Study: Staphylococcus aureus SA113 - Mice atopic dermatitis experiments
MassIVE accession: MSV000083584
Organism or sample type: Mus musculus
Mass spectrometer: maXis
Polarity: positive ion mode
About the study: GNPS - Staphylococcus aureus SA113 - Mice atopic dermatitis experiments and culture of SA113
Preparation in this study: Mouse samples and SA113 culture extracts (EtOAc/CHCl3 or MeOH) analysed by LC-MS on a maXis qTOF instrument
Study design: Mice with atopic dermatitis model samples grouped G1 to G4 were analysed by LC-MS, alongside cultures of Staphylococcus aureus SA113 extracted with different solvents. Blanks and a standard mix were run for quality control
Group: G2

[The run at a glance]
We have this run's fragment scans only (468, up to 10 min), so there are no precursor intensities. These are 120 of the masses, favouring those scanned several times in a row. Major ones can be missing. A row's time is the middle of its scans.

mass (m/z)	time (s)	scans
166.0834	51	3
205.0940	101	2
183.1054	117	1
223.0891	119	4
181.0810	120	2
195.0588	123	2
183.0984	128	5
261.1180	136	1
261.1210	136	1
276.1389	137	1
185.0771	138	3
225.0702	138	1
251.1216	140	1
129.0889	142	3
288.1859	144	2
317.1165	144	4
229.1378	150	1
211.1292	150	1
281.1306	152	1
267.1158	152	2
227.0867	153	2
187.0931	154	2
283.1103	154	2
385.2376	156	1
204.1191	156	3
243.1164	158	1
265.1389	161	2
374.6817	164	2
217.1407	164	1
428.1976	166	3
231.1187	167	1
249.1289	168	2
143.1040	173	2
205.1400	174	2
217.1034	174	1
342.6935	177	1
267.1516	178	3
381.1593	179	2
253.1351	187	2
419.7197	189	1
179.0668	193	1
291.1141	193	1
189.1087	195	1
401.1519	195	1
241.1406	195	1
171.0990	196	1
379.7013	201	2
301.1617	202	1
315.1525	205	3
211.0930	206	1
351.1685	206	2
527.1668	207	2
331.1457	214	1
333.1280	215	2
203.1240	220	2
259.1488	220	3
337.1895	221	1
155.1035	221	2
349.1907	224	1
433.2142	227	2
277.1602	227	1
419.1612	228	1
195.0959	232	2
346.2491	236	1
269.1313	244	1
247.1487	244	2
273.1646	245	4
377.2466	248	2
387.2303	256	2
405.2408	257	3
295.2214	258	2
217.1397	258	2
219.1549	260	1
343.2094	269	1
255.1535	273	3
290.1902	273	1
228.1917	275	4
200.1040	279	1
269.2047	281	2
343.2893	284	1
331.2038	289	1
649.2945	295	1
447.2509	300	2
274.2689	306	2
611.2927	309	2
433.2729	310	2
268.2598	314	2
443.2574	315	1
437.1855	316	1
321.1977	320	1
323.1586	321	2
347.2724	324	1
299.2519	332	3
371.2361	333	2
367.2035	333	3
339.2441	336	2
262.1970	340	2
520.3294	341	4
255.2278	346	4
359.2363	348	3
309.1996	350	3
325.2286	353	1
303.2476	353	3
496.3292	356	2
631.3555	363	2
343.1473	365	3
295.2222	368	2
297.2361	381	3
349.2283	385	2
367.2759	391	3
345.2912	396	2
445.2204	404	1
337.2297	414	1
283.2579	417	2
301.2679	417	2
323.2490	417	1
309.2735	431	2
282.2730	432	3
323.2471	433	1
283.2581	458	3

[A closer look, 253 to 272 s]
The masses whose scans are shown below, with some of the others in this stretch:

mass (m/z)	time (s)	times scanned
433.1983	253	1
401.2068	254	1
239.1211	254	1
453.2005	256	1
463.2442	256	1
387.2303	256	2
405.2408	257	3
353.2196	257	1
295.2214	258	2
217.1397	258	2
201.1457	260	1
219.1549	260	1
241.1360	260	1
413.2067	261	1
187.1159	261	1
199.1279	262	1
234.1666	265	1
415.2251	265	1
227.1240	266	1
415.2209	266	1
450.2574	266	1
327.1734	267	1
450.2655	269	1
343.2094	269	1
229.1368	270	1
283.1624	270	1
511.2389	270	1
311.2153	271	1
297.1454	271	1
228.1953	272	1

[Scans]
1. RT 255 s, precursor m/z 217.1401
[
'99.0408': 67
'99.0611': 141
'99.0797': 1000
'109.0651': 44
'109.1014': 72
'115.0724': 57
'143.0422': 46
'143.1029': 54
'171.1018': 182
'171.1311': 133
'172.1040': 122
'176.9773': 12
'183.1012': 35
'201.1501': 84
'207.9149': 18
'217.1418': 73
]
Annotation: Likely formula C11H20O4 ([M+H]+, ion C11H21O4+). This scan alone may not settle the call.
Structure candidates for C11H20O4 [M+H]+, most likely first: azelaic acid monoethyl ester, CCOC(=O)CCCCCCCC(=O)O: 0.15; none of these: 0.85
Assigned peaks: 217.1418: C11H21O4+ precursor; 171.1018: C9H15O3+ loss of C2H6O; 109.1014: C8H13+; 109.0651: C7H9O+; 99.0797: C6H11O+

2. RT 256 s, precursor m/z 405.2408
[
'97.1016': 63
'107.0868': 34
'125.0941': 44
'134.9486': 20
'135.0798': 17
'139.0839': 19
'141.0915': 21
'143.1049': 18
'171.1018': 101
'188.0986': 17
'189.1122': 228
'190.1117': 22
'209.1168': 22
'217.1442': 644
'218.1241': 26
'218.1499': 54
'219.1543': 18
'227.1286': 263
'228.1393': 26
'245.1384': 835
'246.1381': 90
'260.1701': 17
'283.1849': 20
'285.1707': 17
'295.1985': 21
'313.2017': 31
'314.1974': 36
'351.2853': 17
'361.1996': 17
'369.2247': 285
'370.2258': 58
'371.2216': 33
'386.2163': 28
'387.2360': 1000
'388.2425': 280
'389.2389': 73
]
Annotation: Tentative composition C20H37O8+.
Assigned peaks: 387.2360: C20H35O7+ loss of H2O; 369.2247: C20H33O6+ loss of 2 H2O; 245.1384: C12H21O5+; 227.1286: C12H19O4+; 217.1442: C11H21O4+; 189.1122: C9H17O4+; 171.1018: C9H15O3+; 97.1016: C7H13+

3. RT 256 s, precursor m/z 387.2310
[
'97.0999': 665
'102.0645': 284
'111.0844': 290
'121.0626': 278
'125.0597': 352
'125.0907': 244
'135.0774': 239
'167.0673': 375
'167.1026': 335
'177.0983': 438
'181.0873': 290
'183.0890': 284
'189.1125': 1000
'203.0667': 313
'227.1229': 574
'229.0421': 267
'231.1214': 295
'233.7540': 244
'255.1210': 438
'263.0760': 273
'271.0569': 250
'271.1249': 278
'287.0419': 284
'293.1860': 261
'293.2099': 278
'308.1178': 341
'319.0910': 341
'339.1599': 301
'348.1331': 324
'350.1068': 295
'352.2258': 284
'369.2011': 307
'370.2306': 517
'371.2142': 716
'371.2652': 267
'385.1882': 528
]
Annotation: Tentative composition C20H35O7+. This ion alone may not settle the call.

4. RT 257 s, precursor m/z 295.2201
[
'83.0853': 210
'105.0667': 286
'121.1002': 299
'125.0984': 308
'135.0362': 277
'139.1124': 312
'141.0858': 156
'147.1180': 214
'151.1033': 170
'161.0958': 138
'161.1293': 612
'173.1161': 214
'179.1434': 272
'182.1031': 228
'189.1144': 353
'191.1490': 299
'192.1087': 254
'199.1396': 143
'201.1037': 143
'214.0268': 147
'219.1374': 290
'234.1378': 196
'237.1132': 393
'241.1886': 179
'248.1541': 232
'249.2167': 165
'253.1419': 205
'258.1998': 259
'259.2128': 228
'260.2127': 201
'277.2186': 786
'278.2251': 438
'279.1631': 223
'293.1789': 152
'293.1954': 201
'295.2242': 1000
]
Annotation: Precursor loses CH2O2 to 249.2167. Fragments with one fitting formula: 83.0853 C6H11+.

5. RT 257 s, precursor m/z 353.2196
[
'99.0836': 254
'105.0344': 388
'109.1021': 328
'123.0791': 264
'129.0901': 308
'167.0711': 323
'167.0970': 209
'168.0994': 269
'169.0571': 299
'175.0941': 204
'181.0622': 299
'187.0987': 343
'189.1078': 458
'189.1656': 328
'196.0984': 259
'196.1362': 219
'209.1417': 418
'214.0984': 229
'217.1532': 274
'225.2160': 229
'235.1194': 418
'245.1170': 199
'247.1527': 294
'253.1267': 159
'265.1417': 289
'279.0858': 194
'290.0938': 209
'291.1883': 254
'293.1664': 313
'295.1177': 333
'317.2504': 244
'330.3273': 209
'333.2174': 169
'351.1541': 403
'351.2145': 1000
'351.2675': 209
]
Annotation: Precursor loses HF to 333.2174. Fragments with one fitting formula: 109.1021 C8H13+.

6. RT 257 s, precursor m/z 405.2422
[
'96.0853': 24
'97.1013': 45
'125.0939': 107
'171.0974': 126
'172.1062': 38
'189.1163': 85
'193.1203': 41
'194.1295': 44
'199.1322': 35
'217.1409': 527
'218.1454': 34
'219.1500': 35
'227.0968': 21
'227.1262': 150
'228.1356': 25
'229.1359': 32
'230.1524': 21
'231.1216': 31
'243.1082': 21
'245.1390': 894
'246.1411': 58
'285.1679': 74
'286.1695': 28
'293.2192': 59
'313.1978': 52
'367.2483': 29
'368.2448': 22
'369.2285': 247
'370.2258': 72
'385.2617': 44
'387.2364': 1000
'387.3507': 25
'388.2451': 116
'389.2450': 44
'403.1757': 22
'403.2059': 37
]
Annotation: Tentative composition C20H37O8+.
Assigned peaks: 387.2364: C20H35O7+ loss of H2O; 369.2285: C20H33O6+ loss of 2 H2O; 285.1679: C15H25O5+; 245.1390: C12H21O5+; 227.1262: C12H19O4+; 97.1013: C7H13+

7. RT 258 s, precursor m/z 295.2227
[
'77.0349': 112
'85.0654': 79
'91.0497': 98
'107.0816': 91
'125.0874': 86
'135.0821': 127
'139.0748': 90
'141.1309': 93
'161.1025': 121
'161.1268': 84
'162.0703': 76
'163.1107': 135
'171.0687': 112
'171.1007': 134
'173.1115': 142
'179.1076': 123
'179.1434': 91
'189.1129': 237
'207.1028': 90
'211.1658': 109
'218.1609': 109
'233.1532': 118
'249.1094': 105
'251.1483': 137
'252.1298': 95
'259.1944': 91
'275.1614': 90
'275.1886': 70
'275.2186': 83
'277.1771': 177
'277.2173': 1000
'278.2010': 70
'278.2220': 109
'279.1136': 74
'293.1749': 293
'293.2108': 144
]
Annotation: Candidate ion formulas, none certain: C18H31O3+ 0.26.

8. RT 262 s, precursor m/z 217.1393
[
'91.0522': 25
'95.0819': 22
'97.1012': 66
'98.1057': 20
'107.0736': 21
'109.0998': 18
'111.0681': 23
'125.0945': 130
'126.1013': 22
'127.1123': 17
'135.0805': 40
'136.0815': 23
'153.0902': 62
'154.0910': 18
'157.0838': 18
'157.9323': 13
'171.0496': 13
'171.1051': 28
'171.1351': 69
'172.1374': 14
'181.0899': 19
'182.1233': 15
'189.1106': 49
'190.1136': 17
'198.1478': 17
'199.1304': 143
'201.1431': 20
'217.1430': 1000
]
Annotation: Precursor loses H2O to 199.1304, C2H4 to 189.1106, CH2O2 to 171.1351.

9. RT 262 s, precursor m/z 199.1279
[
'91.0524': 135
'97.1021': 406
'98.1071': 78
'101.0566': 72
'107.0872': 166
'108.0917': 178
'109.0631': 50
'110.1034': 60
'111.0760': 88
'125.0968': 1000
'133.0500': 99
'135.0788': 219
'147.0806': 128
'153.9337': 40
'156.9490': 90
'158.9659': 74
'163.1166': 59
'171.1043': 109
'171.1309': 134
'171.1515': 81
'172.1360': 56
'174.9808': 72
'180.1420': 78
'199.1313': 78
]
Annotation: Fragments with one fitting formula: 107.0872 C8H11+, 97.1021 C7H13+.

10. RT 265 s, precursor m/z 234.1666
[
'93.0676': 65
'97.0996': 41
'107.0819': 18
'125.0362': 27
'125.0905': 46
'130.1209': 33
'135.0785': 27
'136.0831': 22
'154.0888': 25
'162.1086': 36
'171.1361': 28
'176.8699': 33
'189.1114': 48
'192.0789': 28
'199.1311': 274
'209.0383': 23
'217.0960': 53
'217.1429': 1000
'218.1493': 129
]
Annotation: Precursor loses NH3 to 217.1429, H2O + NH3 to 199.1311. Candidate ion formulas, none certain: C11H24NO4+ 0.11.

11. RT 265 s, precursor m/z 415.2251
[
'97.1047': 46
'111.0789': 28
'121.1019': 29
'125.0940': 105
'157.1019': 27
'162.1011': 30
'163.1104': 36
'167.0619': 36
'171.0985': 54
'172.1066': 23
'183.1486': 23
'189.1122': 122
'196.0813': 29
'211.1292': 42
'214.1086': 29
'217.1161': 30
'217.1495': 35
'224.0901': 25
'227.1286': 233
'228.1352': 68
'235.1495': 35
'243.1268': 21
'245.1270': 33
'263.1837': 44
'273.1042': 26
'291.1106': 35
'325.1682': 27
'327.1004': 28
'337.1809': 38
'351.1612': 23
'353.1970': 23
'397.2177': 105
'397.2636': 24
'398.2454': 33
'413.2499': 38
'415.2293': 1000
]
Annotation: Precursor loses H2O to 397.2177, C6H6 to 337.1809. Fragments with one fitting formula: 157.1019 C12H13+, 121.1019 C9H13+.

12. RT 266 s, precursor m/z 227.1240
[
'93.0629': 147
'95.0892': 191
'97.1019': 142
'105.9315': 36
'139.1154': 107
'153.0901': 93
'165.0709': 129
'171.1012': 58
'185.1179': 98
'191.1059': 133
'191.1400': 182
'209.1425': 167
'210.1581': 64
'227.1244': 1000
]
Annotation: Precursor loses 2 H2O to 191.1059. Fragments with one fitting formula: 97.1019 C7H13+.

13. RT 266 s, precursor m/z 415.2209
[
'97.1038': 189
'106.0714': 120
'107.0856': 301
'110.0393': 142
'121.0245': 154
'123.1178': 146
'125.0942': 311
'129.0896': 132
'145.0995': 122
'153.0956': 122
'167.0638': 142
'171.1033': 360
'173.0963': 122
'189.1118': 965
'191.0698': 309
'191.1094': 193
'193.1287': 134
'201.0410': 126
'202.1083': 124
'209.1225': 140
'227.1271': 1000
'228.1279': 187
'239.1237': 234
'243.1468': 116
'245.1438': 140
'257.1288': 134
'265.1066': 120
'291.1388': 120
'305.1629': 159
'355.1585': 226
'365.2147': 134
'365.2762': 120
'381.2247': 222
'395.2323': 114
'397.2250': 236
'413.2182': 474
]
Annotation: Fragments with one fitting formula: 123.1178 C9H15+.

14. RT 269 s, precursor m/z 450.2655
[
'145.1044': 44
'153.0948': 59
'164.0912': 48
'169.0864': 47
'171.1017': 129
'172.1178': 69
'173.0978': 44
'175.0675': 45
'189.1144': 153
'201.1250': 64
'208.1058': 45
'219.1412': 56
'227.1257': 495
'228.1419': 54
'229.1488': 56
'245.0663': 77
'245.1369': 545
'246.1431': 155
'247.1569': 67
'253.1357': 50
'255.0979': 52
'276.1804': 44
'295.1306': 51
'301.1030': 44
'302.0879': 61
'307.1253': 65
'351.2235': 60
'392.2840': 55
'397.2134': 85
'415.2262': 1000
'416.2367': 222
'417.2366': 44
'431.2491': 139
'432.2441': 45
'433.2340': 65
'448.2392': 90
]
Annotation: Tentative composition C21H40NO9+.

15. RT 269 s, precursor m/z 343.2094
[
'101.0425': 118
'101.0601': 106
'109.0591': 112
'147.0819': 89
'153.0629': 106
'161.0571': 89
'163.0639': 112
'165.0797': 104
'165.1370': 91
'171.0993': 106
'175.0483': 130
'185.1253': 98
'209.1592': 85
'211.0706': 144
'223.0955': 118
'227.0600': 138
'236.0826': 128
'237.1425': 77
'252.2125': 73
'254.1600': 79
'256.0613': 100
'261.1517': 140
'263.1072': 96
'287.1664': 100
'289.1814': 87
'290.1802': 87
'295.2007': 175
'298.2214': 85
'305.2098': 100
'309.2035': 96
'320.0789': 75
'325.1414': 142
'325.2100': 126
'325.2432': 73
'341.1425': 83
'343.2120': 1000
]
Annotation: Tentative composition C18H31O6+. The call may need more than this one scan. Much of the strong signal is not assigned to this ion.

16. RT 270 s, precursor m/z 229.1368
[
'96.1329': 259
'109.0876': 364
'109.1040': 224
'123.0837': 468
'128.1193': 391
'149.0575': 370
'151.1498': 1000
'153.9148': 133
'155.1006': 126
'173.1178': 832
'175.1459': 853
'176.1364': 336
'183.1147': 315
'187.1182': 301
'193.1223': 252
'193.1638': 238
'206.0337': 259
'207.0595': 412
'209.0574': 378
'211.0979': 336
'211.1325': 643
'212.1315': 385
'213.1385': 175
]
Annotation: Precursor loses HCl to 193.1638. Fragments with one fitting formula: 151.1498 C11H19+.

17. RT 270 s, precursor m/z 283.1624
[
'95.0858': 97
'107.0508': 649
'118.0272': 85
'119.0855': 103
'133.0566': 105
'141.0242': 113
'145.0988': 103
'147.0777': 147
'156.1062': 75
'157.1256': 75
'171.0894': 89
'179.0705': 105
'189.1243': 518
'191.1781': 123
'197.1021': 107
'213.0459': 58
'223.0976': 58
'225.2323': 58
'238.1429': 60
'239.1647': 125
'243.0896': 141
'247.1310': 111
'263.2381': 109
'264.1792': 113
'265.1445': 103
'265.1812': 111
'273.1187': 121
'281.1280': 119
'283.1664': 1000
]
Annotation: Candidate ion formulas, none certain: C14H23N2O4+ 0.10.

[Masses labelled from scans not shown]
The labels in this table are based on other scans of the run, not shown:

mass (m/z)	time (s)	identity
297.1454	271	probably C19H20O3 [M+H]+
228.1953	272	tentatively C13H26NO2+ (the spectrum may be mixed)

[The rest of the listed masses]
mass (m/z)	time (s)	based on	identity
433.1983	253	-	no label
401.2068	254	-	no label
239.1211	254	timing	probably [M+Na]+ of the molecule that gives 217.1397 (C11H20O4)
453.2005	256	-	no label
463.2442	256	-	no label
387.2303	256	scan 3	tentatively C20H35O7+
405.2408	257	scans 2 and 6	tentatively C20H37O8+
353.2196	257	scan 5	no label
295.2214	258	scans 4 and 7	no label
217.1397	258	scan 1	probably C11H20O4 [M+H]+
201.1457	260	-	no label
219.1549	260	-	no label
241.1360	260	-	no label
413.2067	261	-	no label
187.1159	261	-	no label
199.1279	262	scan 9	no label
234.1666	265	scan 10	no label
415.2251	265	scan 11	no label
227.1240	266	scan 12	no label
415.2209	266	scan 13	no label
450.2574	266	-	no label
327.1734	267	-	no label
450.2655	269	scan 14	tentatively C21H40NO9+
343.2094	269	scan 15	tentatively C18H31O6+ (the spectrum may be mixed)
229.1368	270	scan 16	no label
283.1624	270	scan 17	no label
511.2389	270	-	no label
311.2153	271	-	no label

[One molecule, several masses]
- At 258 s, 2 masses probably come from one molecule, C11H20O4: 217.1397 [M+H]+ and 239.1211 [M+Na]+.